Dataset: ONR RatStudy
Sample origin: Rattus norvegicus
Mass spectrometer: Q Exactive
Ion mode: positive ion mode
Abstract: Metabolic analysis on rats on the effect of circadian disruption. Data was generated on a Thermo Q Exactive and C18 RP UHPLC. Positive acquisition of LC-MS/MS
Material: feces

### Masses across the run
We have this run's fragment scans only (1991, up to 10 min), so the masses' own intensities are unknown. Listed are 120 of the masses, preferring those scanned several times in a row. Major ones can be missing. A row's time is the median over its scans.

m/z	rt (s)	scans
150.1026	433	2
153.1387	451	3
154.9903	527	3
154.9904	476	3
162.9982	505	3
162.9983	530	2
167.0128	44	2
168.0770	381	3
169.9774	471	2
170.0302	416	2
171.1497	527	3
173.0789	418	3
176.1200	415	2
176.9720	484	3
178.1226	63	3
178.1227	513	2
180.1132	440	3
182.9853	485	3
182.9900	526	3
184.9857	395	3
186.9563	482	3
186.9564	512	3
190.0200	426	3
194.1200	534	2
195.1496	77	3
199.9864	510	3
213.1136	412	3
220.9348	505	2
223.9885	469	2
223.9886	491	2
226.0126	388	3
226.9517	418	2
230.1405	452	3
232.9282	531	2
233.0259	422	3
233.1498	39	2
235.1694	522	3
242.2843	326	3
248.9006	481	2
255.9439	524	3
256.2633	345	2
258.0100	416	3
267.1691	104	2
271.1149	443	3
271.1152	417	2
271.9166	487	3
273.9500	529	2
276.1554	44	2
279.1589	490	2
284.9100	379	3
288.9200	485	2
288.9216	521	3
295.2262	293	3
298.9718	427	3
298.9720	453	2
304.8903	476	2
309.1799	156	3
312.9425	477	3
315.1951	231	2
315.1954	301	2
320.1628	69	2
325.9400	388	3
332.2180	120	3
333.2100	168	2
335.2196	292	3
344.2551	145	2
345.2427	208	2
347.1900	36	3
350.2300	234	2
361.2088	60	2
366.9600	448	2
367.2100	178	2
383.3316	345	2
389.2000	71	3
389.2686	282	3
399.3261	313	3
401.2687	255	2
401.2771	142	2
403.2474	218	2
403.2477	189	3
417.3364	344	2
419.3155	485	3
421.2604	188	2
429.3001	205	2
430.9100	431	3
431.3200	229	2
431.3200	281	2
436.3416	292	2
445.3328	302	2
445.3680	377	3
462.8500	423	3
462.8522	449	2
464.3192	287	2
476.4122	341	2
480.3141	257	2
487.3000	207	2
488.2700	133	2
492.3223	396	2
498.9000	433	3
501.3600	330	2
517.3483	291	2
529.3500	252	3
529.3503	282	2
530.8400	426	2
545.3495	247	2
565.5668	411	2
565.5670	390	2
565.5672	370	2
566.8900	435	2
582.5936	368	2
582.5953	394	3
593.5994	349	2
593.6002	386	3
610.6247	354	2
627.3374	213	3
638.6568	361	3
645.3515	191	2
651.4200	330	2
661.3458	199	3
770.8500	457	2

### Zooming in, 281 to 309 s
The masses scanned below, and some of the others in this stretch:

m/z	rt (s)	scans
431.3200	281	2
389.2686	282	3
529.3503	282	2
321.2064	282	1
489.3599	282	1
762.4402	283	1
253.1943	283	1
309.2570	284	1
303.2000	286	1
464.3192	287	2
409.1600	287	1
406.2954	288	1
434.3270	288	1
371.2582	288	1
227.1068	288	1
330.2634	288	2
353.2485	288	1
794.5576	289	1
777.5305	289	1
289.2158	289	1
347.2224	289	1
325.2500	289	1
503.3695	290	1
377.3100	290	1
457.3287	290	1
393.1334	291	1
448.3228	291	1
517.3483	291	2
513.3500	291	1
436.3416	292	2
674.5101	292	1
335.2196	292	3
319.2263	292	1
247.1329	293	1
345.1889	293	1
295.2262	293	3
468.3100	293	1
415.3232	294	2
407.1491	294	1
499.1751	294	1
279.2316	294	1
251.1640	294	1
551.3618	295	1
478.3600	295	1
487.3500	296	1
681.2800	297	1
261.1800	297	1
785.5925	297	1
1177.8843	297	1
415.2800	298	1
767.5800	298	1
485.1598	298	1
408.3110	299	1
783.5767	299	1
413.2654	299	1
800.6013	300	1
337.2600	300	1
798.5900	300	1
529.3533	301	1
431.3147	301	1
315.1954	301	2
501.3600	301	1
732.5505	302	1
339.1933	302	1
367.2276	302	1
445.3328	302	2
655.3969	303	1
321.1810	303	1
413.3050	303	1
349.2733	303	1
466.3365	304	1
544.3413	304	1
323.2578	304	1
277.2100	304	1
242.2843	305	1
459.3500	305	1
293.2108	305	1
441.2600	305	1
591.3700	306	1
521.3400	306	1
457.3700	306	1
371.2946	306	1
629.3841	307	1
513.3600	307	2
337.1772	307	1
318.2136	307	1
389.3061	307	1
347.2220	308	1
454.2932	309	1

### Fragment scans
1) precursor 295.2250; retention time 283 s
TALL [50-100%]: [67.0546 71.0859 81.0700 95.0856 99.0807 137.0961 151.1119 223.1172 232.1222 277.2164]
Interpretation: Ion C18H31O3+, likely [M+H]+ of C18H30O3; structure open. Likely class: Fatty Acyls. A better scan would help confirm this.
Annotated peaks: 67.0546: C5H7+; 71.0859: C5H11+; 81.0700: C6H9+; 95.0856: C7H11+; 99.0807: C6H11O+; 137.0961: C9H13O+; 151.1119: C10H15O+; 277.2164: C18H29O2+ loss of H2O

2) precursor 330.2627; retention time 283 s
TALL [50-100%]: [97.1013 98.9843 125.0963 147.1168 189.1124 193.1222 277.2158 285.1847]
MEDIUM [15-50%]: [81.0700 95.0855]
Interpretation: Ion C18H36NO4+, likely [M+NH4]+ of C18H32O4; structure open. A better scan would help confirm this.
Annotated peaks: 81.0700: C6H9+; 95.0855: C7H11+; 97.1013: C7H13+; 125.0963: C8H13O+; 147.1168: C11H15+; 189.1124: C9H17O4+; 277.2158: C18H29O2+ loss of 2 H2O + NH3

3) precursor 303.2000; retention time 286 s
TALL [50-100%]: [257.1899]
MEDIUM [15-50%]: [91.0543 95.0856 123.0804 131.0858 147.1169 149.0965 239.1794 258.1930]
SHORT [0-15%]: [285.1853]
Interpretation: Small ions: 95.0856 C7H11+, 91.0543 C7H7+.

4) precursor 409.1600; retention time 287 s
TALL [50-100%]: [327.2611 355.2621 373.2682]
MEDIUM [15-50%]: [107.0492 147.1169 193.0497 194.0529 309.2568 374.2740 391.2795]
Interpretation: Small ions: 147.1169 C11H15+.

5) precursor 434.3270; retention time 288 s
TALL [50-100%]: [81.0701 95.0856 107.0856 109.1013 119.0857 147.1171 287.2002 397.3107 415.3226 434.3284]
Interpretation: Ion formula probably C26H44NO4+.
Annotated peaks: 81.0701: C6H9+; 95.0856: C7H11+; 107.0856: C8H11+; 109.1013: C8H13+; 119.0857: C9H11+; 147.1171: C11H15+; 287.2002: C19H27O2+; 434.3284: precursor

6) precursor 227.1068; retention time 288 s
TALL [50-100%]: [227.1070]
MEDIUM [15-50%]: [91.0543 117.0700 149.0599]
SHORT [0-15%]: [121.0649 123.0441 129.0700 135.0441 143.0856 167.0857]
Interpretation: [M+H]+ of C15H14O2; best candidate, uncertain: Pinosylvin methyl ether, COc1cc(O)cc(C=Cc2ccccc2)c1. Likely class: Stilbenes.
Annotated peaks: 91.0543: C7H7+; 117.0700: C9H9+; 121.0649: C8H9O+; 123.0441: C7H7O2+; 129.0700: C10H9+ loss of C5H6O2; 135.0441: C8H7O2+ loss of C7H8; 143.0856: C11H11+ loss of C4H4O2; 149.0599: C9H9O2+ loss of C6H6; 167.0857: C13H11+ loss of C2H4O2; 227.1070: precursor
Possible structures for C15H14O2 [M+H]+ (probability): Pinosylvin methyl ether, COc1cc(O)cc(C=Cc2ccccc2)c1: 65%; C=C1C(OC)=CC(=O)C1C=Cc1ccccc1: 4%; 5-methoxy-2-[(E)-2-phenylethenyl]phenol, COc1ccc(C=Cc2ccccc2)c(O)c1: 3%; something else: 28%

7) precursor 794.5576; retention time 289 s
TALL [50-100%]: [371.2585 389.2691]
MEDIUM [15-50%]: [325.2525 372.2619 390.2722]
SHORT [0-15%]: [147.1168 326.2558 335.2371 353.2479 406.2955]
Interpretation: [2M+NH4]+ of C24H36O4; best candidate, uncertain: 3,12-Diketocholanic acid, CC(CCC(=O)O)C1CCC2C3CCC4CC(=O)CCC4(C)C3CC(=O)C12C. Likely class: Steroids and steroid derivatives. Another ion of the same compound would help confirm this.
Annotated peaks: 147.1168: C11H15+; 325.2525: C23H33O+; 335.2371: C24H31O+; 353.2479: C24H33O2+; 371.2585: C24H35O3+; 389.2691: C24H37O4+; 406.2955: C24H40NO4+

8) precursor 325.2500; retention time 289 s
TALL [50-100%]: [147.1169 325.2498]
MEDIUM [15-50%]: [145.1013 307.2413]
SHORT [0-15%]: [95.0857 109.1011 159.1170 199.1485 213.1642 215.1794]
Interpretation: Small ions: 159.1170 C12H15+, 147.1169 C11H15+, 145.1013 C11H13+, 109.1011 C8H13+, 95.0857 C7H11+. Formula candidates: C21H34NaO+, score 0.15.

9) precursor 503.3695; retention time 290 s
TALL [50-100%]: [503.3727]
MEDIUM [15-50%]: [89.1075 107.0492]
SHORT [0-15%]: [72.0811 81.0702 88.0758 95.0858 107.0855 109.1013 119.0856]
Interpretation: Ion formula probably C31H51O5+. A better scan would help confirm this.
Annotated peaks: 81.0702: C6H9+; 95.0858: C7H11+; 107.0492: C7H7O+; 107.0855: C8H11+; 109.1013: C8H13+; 119.0856: C9H11+; 503.3727: precursor

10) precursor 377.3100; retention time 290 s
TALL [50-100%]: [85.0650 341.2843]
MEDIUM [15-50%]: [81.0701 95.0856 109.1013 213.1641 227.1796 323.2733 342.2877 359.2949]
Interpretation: Small ions: 109.1013 C8H13+, 95.0856 C7H11+, 81.0701 C6H9+.

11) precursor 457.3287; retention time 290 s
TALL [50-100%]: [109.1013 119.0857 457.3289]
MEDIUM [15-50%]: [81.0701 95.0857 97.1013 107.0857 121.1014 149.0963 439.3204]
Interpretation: Ion formula probably C29H45O4+. A better scan would help confirm this.
Annotated peaks: 81.0701: C6H9+; 95.0857: C7H11+; 97.1013: C7H13+; 107.0857: C8H11+; 109.1013: C8H13+; 119.0857: C9H11+; 121.1014: C9H13+; 149.0963: C10H13O+; 439.3204: C29H43O3+ loss of H2O; 457.3289: precursor

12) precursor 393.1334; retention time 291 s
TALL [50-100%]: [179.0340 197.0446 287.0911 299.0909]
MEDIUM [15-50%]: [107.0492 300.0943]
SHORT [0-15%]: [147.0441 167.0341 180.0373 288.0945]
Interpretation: Ion C23H21O6+, likely [M+H]+ of C23H20O6; structure open. Likely class: Diarylheptanoids.
Annotated peaks: 107.0492: C7H7O+; 147.0441: C9H7O2+; 167.0341: C8H7O4+; 179.0340: C9H7O4+; 197.0446: C9H9O5+; 287.0911: C16H15O5+; 299.0909: C17H15O5+ loss of C6H6O
Possible structures for C23H20O6 [M+H]+ (probability): COc1cc(O)c(Cc2ccccc2O)c(O)c1C(=O)C=Cc1ccc(O)cc1: 17%; methylphelligrin A, COc1cc2c(c(O)c1Cc1ccccc1O)C(=O)CC(c1ccc(O)cc1)O2: 14%; Methylphelligrin B, COc1cc(O)c2c(c1Cc1ccccc1O)OC(c1ccc(O)cc1)CC2=O: 11%; COc1cc(O)c(Cc2ccccc2O)c2c1C(=O)CC(c1ccc(O)cc1)O2 (in silico): 10%; something else: 48%

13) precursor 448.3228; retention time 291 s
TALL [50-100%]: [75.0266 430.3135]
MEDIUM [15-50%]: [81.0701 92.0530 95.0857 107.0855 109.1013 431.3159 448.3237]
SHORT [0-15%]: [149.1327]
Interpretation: Ion formula probably C27H46NO2S+.
Annotated peaks: 75.0266: C3H7S+; 81.0701: C6H9+; 92.0530: C3H10NS+; 95.0857: C7H11+; 107.0855: C8H11+; 109.1013: C8H13+; 149.1327: C11H17+; 430.3135: C27H44NOS+ loss of H2O; 448.3237: precursor

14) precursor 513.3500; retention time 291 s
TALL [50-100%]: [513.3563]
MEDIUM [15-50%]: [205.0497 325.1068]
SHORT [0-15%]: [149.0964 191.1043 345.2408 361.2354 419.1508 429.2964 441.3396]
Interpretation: No annotation.

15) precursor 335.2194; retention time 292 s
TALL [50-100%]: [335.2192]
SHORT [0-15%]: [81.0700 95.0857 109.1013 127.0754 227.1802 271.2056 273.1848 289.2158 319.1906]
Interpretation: Appears at about the same time as scan 2, and the two masses fit one molecule, C18H32O4, as [M+NH4]+ there and [M+Na]+ here. From this scan alone: Small ions: 109.1013 C8H13+, 95.0857 C7H11+, 81.0700 C6H9+.

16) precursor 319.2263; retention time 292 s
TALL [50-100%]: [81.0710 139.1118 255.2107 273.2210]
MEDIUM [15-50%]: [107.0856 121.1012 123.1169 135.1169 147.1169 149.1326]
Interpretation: Ion C20H31O3+, likely [M+H]+ of C20H30O3; structure open. Likely class: Prenol lipids.
Annotated peaks: 107.0856: C8H11+; 121.1012: C9H13+; 123.1169: C9H15+; 135.1169: C10H15+; 139.1118: C9H15O+; 147.1169: C11H15+; 149.1326: C11H17+; 255.2107: C19H27+ loss of CH2O2 + H2O; 273.2210: C19H29O+ loss of CH2O2
Possible structures (probability): Steviol, C=C1CC23CCC4C(C)(C(=O)O)CCCC4(C)C2CCC1(O)C3 as [M+H]+: 10%; Isosteviol, CC12CCC3C(CCC4C(C)(C(=O)O)CCCC34C)(CC1=O)C2 as [M+H]+: 8%; C=C1CCC2C(C)(C(=O)O)CCCC2(C)C1CCC(=CCO)CO as [M+H-H2O]+: 6%; C=C1CCC2C(C)(C(=O)O)CCCC2(C)C1CCC1=CCOC1 as [M+H]+: 3%; something else: 73%

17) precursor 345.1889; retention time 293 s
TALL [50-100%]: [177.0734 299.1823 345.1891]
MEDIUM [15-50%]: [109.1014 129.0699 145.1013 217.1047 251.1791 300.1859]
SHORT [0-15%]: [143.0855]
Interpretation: Ion C21H29O2S+, likely [M+H]+ of C21H28O2S; structure open.
Annotated peaks: 109.1014: C8H13+; 129.0699: C10H9+; 143.0855: C11H11+; 145.1013: C11H13+; 177.0734: C11H13S+; 217.1047: C14H17S+; 251.1791: C19H23+ loss of C2H6O2S; 299.1823: C20H27S+ loss of CH2O2; 345.1891: precursor

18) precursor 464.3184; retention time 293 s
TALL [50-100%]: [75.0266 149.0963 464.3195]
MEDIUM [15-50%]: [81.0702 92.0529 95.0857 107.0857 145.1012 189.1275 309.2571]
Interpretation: Ion C27H46NO3S+, likely [M+H]+ of C27H45NO3S; structure open.
Annotated peaks: 75.0266: C3H7S+; 81.0702: C6H9+; 92.0529: C3H10NS+; 95.0857: C7H11+; 107.0857: C8H11+; 145.1012: C11H13+; 149.0963: C10H13O+; 189.1275: C13H17O+; 309.2571: C23H33+; 464.3195: precursor
Possible structures for C27H45NO3S [M+H]+ (probability): CSCCNC(=O)CCC(C)C1CCC2C3CCC4CC(O)CCC4(C)C3CC(=O)C12C (in silico): 22%; something else: 78%

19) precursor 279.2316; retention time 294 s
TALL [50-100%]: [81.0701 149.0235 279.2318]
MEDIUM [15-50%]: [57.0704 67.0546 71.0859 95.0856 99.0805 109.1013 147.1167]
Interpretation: The ion is C18H31O2+.
Annotated peaks: 57.0704: C4H9+; 67.0546: C5H7+; 71.0859: C5H11+; 81.0701: C6H9+; 95.0856: C7H11+; 99.0805: C6H11O+; 109.1013: C8H13+; 147.1167: C11H15+; 279.2318: precursor

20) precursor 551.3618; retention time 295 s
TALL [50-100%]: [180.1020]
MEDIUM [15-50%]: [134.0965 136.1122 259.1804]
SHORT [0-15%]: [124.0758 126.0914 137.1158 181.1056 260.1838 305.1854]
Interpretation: Small ions: 136.1122 C9H14N+, 134.0965 C9H12N+.

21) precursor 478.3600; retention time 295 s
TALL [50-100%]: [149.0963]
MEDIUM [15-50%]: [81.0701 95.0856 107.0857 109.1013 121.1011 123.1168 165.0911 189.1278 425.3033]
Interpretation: Small ions: 123.1168 C9H15+, 121.1011 C9H13+, 109.1013 C8H13+, 107.0857 C8H11+, 95.0856 C7H11+, 81.0701 C6H9+.

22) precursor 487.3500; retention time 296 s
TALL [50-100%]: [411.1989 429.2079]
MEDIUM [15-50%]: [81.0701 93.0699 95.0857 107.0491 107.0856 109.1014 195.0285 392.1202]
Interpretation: Small ions: 109.1014 C8H13+, 107.0856 C8H11+, 95.0857 C7H11+, 93.0699 C7H9+, 81.0701 C6H9+.

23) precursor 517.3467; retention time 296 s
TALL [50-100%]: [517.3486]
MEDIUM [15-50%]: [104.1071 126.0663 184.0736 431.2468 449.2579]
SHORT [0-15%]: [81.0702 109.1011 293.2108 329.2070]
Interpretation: Small ions: 109.1011 C8H13+, 104.1071 C5H14NO+, 81.0702 C6H9+.

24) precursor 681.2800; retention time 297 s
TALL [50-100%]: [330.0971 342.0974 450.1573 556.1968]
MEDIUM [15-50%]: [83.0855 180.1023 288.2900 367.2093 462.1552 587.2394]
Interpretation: Ion formula probably C39H41N2O9+.
Annotated peaks: 83.0855: C6H11+; 180.1023: C10H14NO2+; 330.0971: C17H16NO6+; 342.0974: C18H16NO6+; 462.1552: C26H24NO7+; 556.1968: C32H30NO8+; 587.2394: C33H35N2O8+ loss of C6H6O

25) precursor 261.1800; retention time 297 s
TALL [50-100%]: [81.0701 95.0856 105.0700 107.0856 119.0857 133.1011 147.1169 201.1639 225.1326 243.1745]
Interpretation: Small ions: 95.0856 C7H11+, 81.0701 C6H9+.

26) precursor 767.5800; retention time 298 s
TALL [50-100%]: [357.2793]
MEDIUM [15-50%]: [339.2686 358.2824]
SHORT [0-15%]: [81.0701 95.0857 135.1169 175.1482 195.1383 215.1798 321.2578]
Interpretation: [M+H]+ of C48H78O7; a weak lead is CC(CCC(=O)OC1CCC2(C)C(CCC3C2CC(O)C2(C)C(C(C)CCC(=O)O)CCC32)C1)C1CCC2C3CCC4CC(O)CCC4(C)C3CC(O)C12C or something close to it. Likely class: Steroids and steroid derivatives.
Annotated peaks: 81.0701: C6H9+; 95.0857: C7H11+; 135.1169: C10H15+; 175.1482: C13H19+; 195.1383: C12H19O2+; 215.1798: C16H23+; 321.2578: C24H33+; 339.2686: C24H35O+; 357.2793: C24H37O2+

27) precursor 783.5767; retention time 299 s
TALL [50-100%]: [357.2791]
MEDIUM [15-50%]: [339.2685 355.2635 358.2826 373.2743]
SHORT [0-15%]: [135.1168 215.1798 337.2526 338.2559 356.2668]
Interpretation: [M+H]+ of C48H78O8; a weak lead is CC(CCC(=O)O)C1CCC2C3C(O)CC4CC(OC(=O)CCC(C)C5CCC6C7C(O)CC8CC(O)CCC8(C)C7CC(O)C56C)CCC4(C)C3CCC12C or something close to it.
Annotated peaks: 135.1168: C10H15+; 215.1798: C16H23+; 337.2526: C24H33O+; 339.2685: C24H35O+; 355.2635: C24H35O2+; 357.2791: C24H37O2+; 373.2743: C24H37O3+
Possible structures for C48H78O8 [M+H]+ (probability): CC(CCC(=O)O)C1CCC2C3C(O)CC4CC(OC(=O)CCC(C)C5CCC6C7C(O)CC8CC(O)CCC8(C)C7CC(O)C56C)CCC4(C)C3CCC12C: 38%; CC(CCC(=O)OC1CCC2(C)C(C1)CC(O)C1C2CC(O)C2(C)C(C(C)CCC(=O)O)CCC12)C1CCC2C3CCC4CC(O)CCC4(C)C3CC(O)C12C: 10%; CC(CCC(=O)OC1CCC2(C)C(C1)CC(O)C1C2CC(O)C2(C)C(C(C)CCC(=O)O)CCC12)C1CCC2C3C(O)CC4CC(O)CCC4(C)C3CCC12C: 7%; something else: 45%

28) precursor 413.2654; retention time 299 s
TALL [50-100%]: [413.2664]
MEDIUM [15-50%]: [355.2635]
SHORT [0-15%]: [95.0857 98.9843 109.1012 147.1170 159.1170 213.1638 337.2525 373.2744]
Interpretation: Ion C24H38NaO4+, likely [M+Na]+ of C24H38O4; structure open. Likely class: Steroids and steroid derivatives.
Annotated peaks: 95.0857: C7H11+; 109.1012: C8H13+; 147.1170: C11H15+; 159.1170: C12H15+; 213.1638: C16H21+; 355.2635: C24H35O2+; 373.2744: C24H37O3+ loss of HNaO; 413.2664: precursor
Possible structures for C24H38O4 [M+Na]+ (probability): Apocholic acid, CC(CCC(=O)O)C1CCC2=C3CCC4CC(O)CCC4(C)C3CC(O)C21C: 21%; 3a,7k-chenodeoxy-cholic-acid, CC(CCC(=O)O)C1CCC2C3C(=O)CC4CC(O)CCC4(C)C3CCC12C: 19%; 6beta-Hydroxy-3-oxo-5beta-cholan-24-oic Acid, CC(CCC(=O)O)C1CCC2C3CC(O)C4CC(=O)CCC4(C)C3CCC12C: 6%; 3beta-Hydroxy-11-oxo-5beta-cholan-24-oic Acid, CC(CCC(=O)O)C1CCC2C3CCC4CC(O)CCC4(C)C3C(=O)CC12C: 6%; something else: 48%

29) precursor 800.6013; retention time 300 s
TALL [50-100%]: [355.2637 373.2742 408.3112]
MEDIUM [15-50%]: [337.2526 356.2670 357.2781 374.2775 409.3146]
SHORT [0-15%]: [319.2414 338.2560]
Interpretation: Comes out with scan 27, and together they fit one molecule, C48H78O8, as [M+H]+ there and [M+NH4]+ here. So this ion is probably C48H82NO8+.
Annotated peaks: 319.2414: C24H31+; 337.2526: C24H33O+; 355.2637: C24H35O2+; 357.2781: C24H37O2+; 373.2742: C24H37O3+; 408.3112: C24H42NO4+

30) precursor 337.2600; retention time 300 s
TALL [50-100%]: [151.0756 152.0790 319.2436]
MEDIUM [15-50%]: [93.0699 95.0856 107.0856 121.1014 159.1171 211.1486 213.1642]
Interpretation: Small ions: 159.1171 C12H15+, 121.1014 C9H13+, 107.0856 C8H11+, 95.0856 C7H11+, 93.0699 C7H9+.

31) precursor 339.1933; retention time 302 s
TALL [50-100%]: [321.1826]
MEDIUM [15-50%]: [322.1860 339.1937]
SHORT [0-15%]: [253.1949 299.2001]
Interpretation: Ion C20H28NaO3+, likely [M+Na]+ of C20H28O3; structure open.
Annotated peaks: 321.1826: C20H26NaO2+ loss of H2O; 339.1937: precursor
Possible structures for C20H28O3 [M+Na]+ (probability): CC(C)(O)c1ccc2c(c1)CCC1C(C)(C(=O)O)CCCC21C: 47%; CC(C)c1ccc2c(c1)C(O)CC1C(C)(C(=O)O)CCCC21C: 10%; something else: 43%

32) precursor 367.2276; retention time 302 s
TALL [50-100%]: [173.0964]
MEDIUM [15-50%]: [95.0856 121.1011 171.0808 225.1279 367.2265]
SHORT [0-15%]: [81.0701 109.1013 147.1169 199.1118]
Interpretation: The ion is C24H31O3+.
Annotated peaks: 81.0701: C6H9+; 95.0856: C7H11+; 109.1013: C8H13+; 121.1011: C9H13+; 147.1169: C11H15+; 171.0808: C12H11O+; 173.0964: C12H13O+; 199.1118: C14H15O+; 225.1279: C16H17O+; 367.2265: precursor

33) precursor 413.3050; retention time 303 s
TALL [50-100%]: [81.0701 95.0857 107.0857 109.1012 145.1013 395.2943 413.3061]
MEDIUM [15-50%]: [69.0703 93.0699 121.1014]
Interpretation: The ion is C27H41O3+. Possibly formed in the source.
Annotated peaks: 69.0703: C5H9+; 81.0701: C6H9+; 93.0699: C7H9+; 95.0857: C7H11+; 107.0857: C8H11+; 109.1012: C8H13+; 121.1014: C9H13+; 145.1013: C11H13+; 395.2943: C27H39O2+ loss of H2O; 413.3061: precursor

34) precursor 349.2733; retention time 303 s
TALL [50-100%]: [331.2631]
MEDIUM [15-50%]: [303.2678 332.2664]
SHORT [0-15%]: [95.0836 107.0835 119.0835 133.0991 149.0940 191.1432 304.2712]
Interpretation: Ion formula probably C22H37O3+. Another ion of the same compound would help confirm this.
Annotated peaks: 191.1432: C13H19O+; 303.2678: C21H35O+ loss of CH2O2; 331.2631: C22H35O2+ loss of H2O

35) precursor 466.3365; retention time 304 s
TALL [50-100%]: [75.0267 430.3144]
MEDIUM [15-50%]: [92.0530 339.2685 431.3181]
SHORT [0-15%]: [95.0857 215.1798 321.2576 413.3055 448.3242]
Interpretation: Ion C27H48NO3S+, likely [M+H]+ of C27H47NO3S; structure open. Likely class: Steroids and steroid derivatives.
Annotated peaks: 75.0267: C3H7S+; 92.0530: C3H10NS+; 95.0857: C7H11+; 215.1798: C16H23+; 321.2576: C24H33+; 339.2685: C24H35O+; 430.3144: C27H44NOS+ loss of 2 H2O; 448.3242: C27H46NO2S+ loss of H2O
Possible structures for C27H47NO3S [M+H]+ (probability): CSCCNC(=O)CCC(C)C1CCC2C3CCC4CC(O)CCC4(C)C3CC(O)C12C: 16%; CSCCNC(=O)CCC(C)C1CCC2C3C(O)CC4CC(O)CCC4(C)C3CCC12C: 11%; CSCCNC(=O)CCC(C)C1CCC2C3CC(O)C4CC(O)CCC4(C)C3CCC12C (in silico): 3%; something else: 70%

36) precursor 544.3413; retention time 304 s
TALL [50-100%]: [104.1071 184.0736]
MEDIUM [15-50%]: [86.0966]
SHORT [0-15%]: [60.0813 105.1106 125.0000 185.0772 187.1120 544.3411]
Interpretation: LPC 20:4, C28H50NO7P, [M+H]+; lysophosphatidylcholine by its class-specific fragments.
Annotated peaks: 60.0813: C3H10N+; 86.0966: C5H12N+; 104.1071: C5H14NO+; 125.0000: C2H6O4P+; 184.0736: C5H15NO4P+; 187.1120: C13H15O+; 544.3411: precursor

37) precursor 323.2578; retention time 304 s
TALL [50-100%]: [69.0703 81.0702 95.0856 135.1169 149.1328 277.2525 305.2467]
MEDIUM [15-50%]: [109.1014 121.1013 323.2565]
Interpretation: Ion C20H35O3+, likely [M+H]+ of C20H34O3; structure open. Likely class: Prenol lipids.
Annotated peaks: 69.0703: C5H9+; 81.0702: C6H9+; 95.0856: C7H11+; 109.1014: C8H13+; 121.1013: C9H13+; 135.1169: C10H15+; 149.1328: C11H17+; 277.2525: C19H33O+ loss of CH2O2; 305.2467: C20H33O2+ loss of H2O; 323.2565: precursor
Possible structures for C20H34O3 [M+H]+ (probability): Imbricatolic Acid, C=C1CCC2C(C)(C(=O)O)CCCC2(C)C1CCC(C)CCO: 13%; something else: 87%

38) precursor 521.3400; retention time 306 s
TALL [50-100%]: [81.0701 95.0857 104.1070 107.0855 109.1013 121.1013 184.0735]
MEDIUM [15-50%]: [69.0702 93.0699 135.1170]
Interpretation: Small ions: 135.1170 C10H15+, 121.1013 C9H13+, 109.1013 C8H13+, 107.0855 C8H11+, 104.1070 C5H14NO+, 95.0857 C7H11+, 93.0699 C7H9+, 81.0701 C6H9+, 69.0702 C5H9+. Formula candidates: C29H49N2O4S+, score 0.23.

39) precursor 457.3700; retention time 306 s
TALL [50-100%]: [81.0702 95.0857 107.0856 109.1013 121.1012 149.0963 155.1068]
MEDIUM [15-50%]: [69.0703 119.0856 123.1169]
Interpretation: Ion C30H49O3+, likely [M+H]+ of C30H48O3; structure open. Likely class: Prenol lipids.
Annotated peaks: 69.0703: C5H9+; 81.0702: C6H9+; 95.0857: C7H11+; 107.0856: C8H11+; 109.1013: C8H13+; 119.0856: C9H11+; 121.1012: C9H13+; 123.1169: C9H15+; 149.0963: C10H13O+; 155.1068: C9H15O2+

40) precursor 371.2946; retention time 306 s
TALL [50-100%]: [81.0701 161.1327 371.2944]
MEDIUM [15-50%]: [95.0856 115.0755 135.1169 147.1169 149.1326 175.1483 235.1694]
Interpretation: The ion is C25H39O2+. Likely class: Steroids and steroid derivatives.
Annotated peaks: 81.0701: C6H9+; 95.0856: C7H11+; 115.0755: C6H11O2+; 135.1169: C10H15+; 147.1169: C11H15+; 149.1326: C11H17+; 161.1327: C12H17+; 175.1483: C13H19+; 235.1694: C15H23O2+; 371.2944: precursor

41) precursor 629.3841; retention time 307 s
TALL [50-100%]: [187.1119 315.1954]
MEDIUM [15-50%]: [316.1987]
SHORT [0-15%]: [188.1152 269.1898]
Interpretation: The ion is C40H53O6+. Likely class: Prenol lipids.
Annotated peaks: 187.1119: C13H15O+; 269.1898: C19H25O+; 315.1954: C20H27O3+

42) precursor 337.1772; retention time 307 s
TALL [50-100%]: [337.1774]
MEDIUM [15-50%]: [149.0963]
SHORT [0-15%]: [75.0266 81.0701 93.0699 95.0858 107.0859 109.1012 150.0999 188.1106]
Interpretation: [M+Na]+ of C20H26O3; a weak lead is 4-Oxoretinoic acid, CC(C=CC1=C(C)C(=O)CCC1(C)C)=CC=CC(C)=CC(=O)O or something close to it. A better scan would help confirm this.
Annotated peaks: 81.0701: C6H9+; 93.0699: C7H9+; 95.0858: C7H11+; 107.0859: C8H11+; 109.1012: C8H13+; 149.0963: C10H13O+; 337.1774: precursor
Possible structures for C20H26O3 [M+Na]+ (probability): 4-Oxoretinoic acid, CC(C=CC1=C(C)C(=O)CCC1(C)C)=CC=CC(C)=CC(=O)O: 28%; CC(C)C1=C2C3CC=C(C=O)CC(=O)C3(C)CCC2(C=O)CC1: 4%; Momilactone A, C=CC1(C)CCC2C(=CC3OC(=O)C4(C)C(=O)CCC2(C)C34)C1: 4%; DACP analog of retinoic acid, CC(=O)C1=C(C=CC(C)=CC=CC(C)=CC(=O)O)C(C)(C)CC1: 3%; something else: 61%

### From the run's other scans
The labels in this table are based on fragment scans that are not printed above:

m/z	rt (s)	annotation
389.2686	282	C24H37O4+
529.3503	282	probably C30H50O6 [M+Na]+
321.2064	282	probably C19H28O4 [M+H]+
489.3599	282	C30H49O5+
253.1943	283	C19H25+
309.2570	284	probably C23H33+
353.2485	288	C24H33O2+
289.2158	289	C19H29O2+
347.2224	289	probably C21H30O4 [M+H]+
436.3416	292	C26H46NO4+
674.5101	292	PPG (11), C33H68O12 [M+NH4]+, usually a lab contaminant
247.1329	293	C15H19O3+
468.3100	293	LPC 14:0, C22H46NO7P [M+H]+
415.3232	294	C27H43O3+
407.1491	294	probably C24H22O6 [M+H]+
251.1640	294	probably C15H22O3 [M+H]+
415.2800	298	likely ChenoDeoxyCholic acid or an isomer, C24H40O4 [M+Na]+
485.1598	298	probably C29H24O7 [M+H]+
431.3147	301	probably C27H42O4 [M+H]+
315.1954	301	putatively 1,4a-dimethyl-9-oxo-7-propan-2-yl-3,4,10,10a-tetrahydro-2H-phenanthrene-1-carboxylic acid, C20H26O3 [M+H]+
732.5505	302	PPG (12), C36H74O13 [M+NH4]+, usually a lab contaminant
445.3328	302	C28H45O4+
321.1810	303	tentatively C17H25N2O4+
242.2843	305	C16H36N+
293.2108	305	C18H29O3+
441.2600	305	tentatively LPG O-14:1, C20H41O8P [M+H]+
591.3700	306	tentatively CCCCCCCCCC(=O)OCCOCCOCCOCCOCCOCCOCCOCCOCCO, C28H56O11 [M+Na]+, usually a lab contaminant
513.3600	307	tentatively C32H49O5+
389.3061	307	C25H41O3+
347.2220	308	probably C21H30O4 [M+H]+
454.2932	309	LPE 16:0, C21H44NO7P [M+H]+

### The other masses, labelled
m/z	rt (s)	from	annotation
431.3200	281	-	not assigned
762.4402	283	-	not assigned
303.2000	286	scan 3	not assigned
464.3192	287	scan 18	probably C27H45NO3S [M+H]+
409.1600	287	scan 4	not assigned
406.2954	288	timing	probably [M+NH4]+ of the molecule that gives 794.5576 (tentatively 3,12-Diketocholanic acid)
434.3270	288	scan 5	tentatively C26H44NO4+
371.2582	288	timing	probably [M+H-H2O]+ of the molecule that gives 794.5576 (tentatively 3,12-Diketocholanic acid)
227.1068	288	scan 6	tentatively Pinosylvin methyl ether, C15H14O2 [M+H]+
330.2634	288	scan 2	probably C18H32O4 [M+NH4]+
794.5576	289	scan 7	tentatively 3,12-Diketocholanic acid, C24H36O4 [2M+NH4]+
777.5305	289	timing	probably [2M+H]+ of the molecule that gives 794.5576 (tentatively 3,12-Diketocholanic acid)
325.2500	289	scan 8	not assigned
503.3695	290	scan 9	tentatively C31H51O5+
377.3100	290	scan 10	not assigned
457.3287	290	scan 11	tentatively C29H45O4+
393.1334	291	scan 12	probably C23H20O6 [M+H]+
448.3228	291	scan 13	tentatively C27H46NO2S+
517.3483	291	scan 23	not assigned
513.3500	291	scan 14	not assigned
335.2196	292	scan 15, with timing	probably [M+Na]+ of the molecule that gives 330.2634 (C18H32O4)
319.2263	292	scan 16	probably C20H30O3 [M+H]+
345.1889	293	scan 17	probably C21H28O2S [M+H]+
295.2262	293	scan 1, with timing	probably [M+H-H2O]+ of the molecule that gives 330.2634 (C18H32O4)
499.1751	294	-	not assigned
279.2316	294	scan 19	C18H31O2+
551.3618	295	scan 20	not assigned
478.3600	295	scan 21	not assigned
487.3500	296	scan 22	not assigned
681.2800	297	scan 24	tentatively C39H41N2O9+
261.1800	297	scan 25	not assigned
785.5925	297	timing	probably [2M+H]+ of the molecule that gives 415.2800 (likely ChenoDeoxyCholic acid or an isomer)
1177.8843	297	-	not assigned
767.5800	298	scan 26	tentatively CC(CCC(=O)OC1CCC2(C)C(CCC3C2CC(O)C2(C)C(C(C)CCC(=O)O)CCC32)C1)C1CCC2C3CCC4CC(O)CCC4(C)C3CC(O)C12C or an isomer, C48H78O7 [M+H]+
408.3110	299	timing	probably [M+NH4]+ of the molecule that gives 413.2654 (C24H38O4)
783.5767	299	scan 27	tentatively CC(CCC(=O)O)C1CCC2C3C(O)CC4CC(OC(=O)CCC(C)C5CCC6C7C(O)CC8CC(O)CCC8(C)C7CC(O)C56C)CCC4(C)C3CCC12C or an isomer, C48H78O8 [M+H]+
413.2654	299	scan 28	probably C24H38O4 [M+Na]+
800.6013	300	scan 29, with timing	probably [M+NH4]+ of the molecule that gives 783.5767 (C48H78O8)
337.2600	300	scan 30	not assigned
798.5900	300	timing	probably [2M+NH4]+ of the molecule that gives 413.2654 (C24H38O4)
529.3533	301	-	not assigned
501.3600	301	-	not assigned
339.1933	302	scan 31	probably C20H28O3 [M+Na]+
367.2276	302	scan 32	C24H31O3+
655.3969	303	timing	probably [2M+Na]+ of the molecule that gives 339.1933 (C20H28O3)
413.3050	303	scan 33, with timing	probably [M+H-H2O]+ of the molecule that gives 431.3147 (C27H42O4)
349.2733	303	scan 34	tentatively C22H37O3+
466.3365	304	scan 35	probably C27H47NO3S [M+H]+
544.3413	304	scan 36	LPC 20:4, C28H50NO7P [M+H]+
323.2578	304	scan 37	probably C20H34O3 [M+H]+
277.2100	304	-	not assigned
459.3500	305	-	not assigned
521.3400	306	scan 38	not assigned
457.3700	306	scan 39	probably C30H48O3 [M+H]+
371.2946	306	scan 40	C25H39O2+
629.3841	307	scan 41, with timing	probably [2M+H]+ of the molecule that gives 337.1772 (tentatively 4-Oxoretinoic acid or an isomer)
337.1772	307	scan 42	tentatively 4-Oxoretinoic acid or an isomer, C20H26O3 [M+Na]+
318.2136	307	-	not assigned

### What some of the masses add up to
- At 288 s, 3 masses probably come from one molecule, C18H32O4: 330.2634 [M+NH4]+, 335.2196 [M+Na]+ and 295.2262 [M+H-H2O]+.
- At 289 s, 4 masses probably come from one molecule, tentatively 3,12-Diketocholanic acid (C24H36O4): 794.5576 [2M+NH4]+, 406.2954 [M+NH4]+, 371.2582 [M+H-H2O]+ and 777.5305 [2M+H]+.
- At 298 s, 2 masses probably come from one molecule, likely ChenoDeoxyCholic acid or an isomer (C24H40O4): 415.2800 [M+Na]+ and 785.5925 [2M+H]+.
- At 299 s, 2 masses probably come from one molecule, tentatively CC(CCC(=O)O)C1CCC2C3C(O)CC4CC(OC(=O)CCC(C)C5CCC6C7C(O)CC8CC(O)CCC8(C)C7CC(O)C56C)CCC4(C)C3CCC12C or an isomer (C48H78O8): 783.5767 [M+H]+ and 800.6013 [M+NH4]+.
- At 299 s, 3 masses probably come from one molecule, C24H38O4: 413.2654 [M+Na]+, 408.3110 [M+NH4]+ and 798.5900 [2M+NH4]+.
- At 301 s, 2 masses probably come from one molecule, C27H42O4: 431.3147 [M+H]+ and 413.3050 [M+H-H2O]+.
- At 302 s, 2 masses probably come from one molecule, C20H28O3: 339.1933 [M+Na]+ and 655.3969 [2M+Na]+.
- At 307 s, 2 masses probably come from one molecule, tentatively 4-Oxoretinoic acid or an isomer (C20H26O3): 337.1772 [M+Na]+ and 629.3841 [2M+H]+.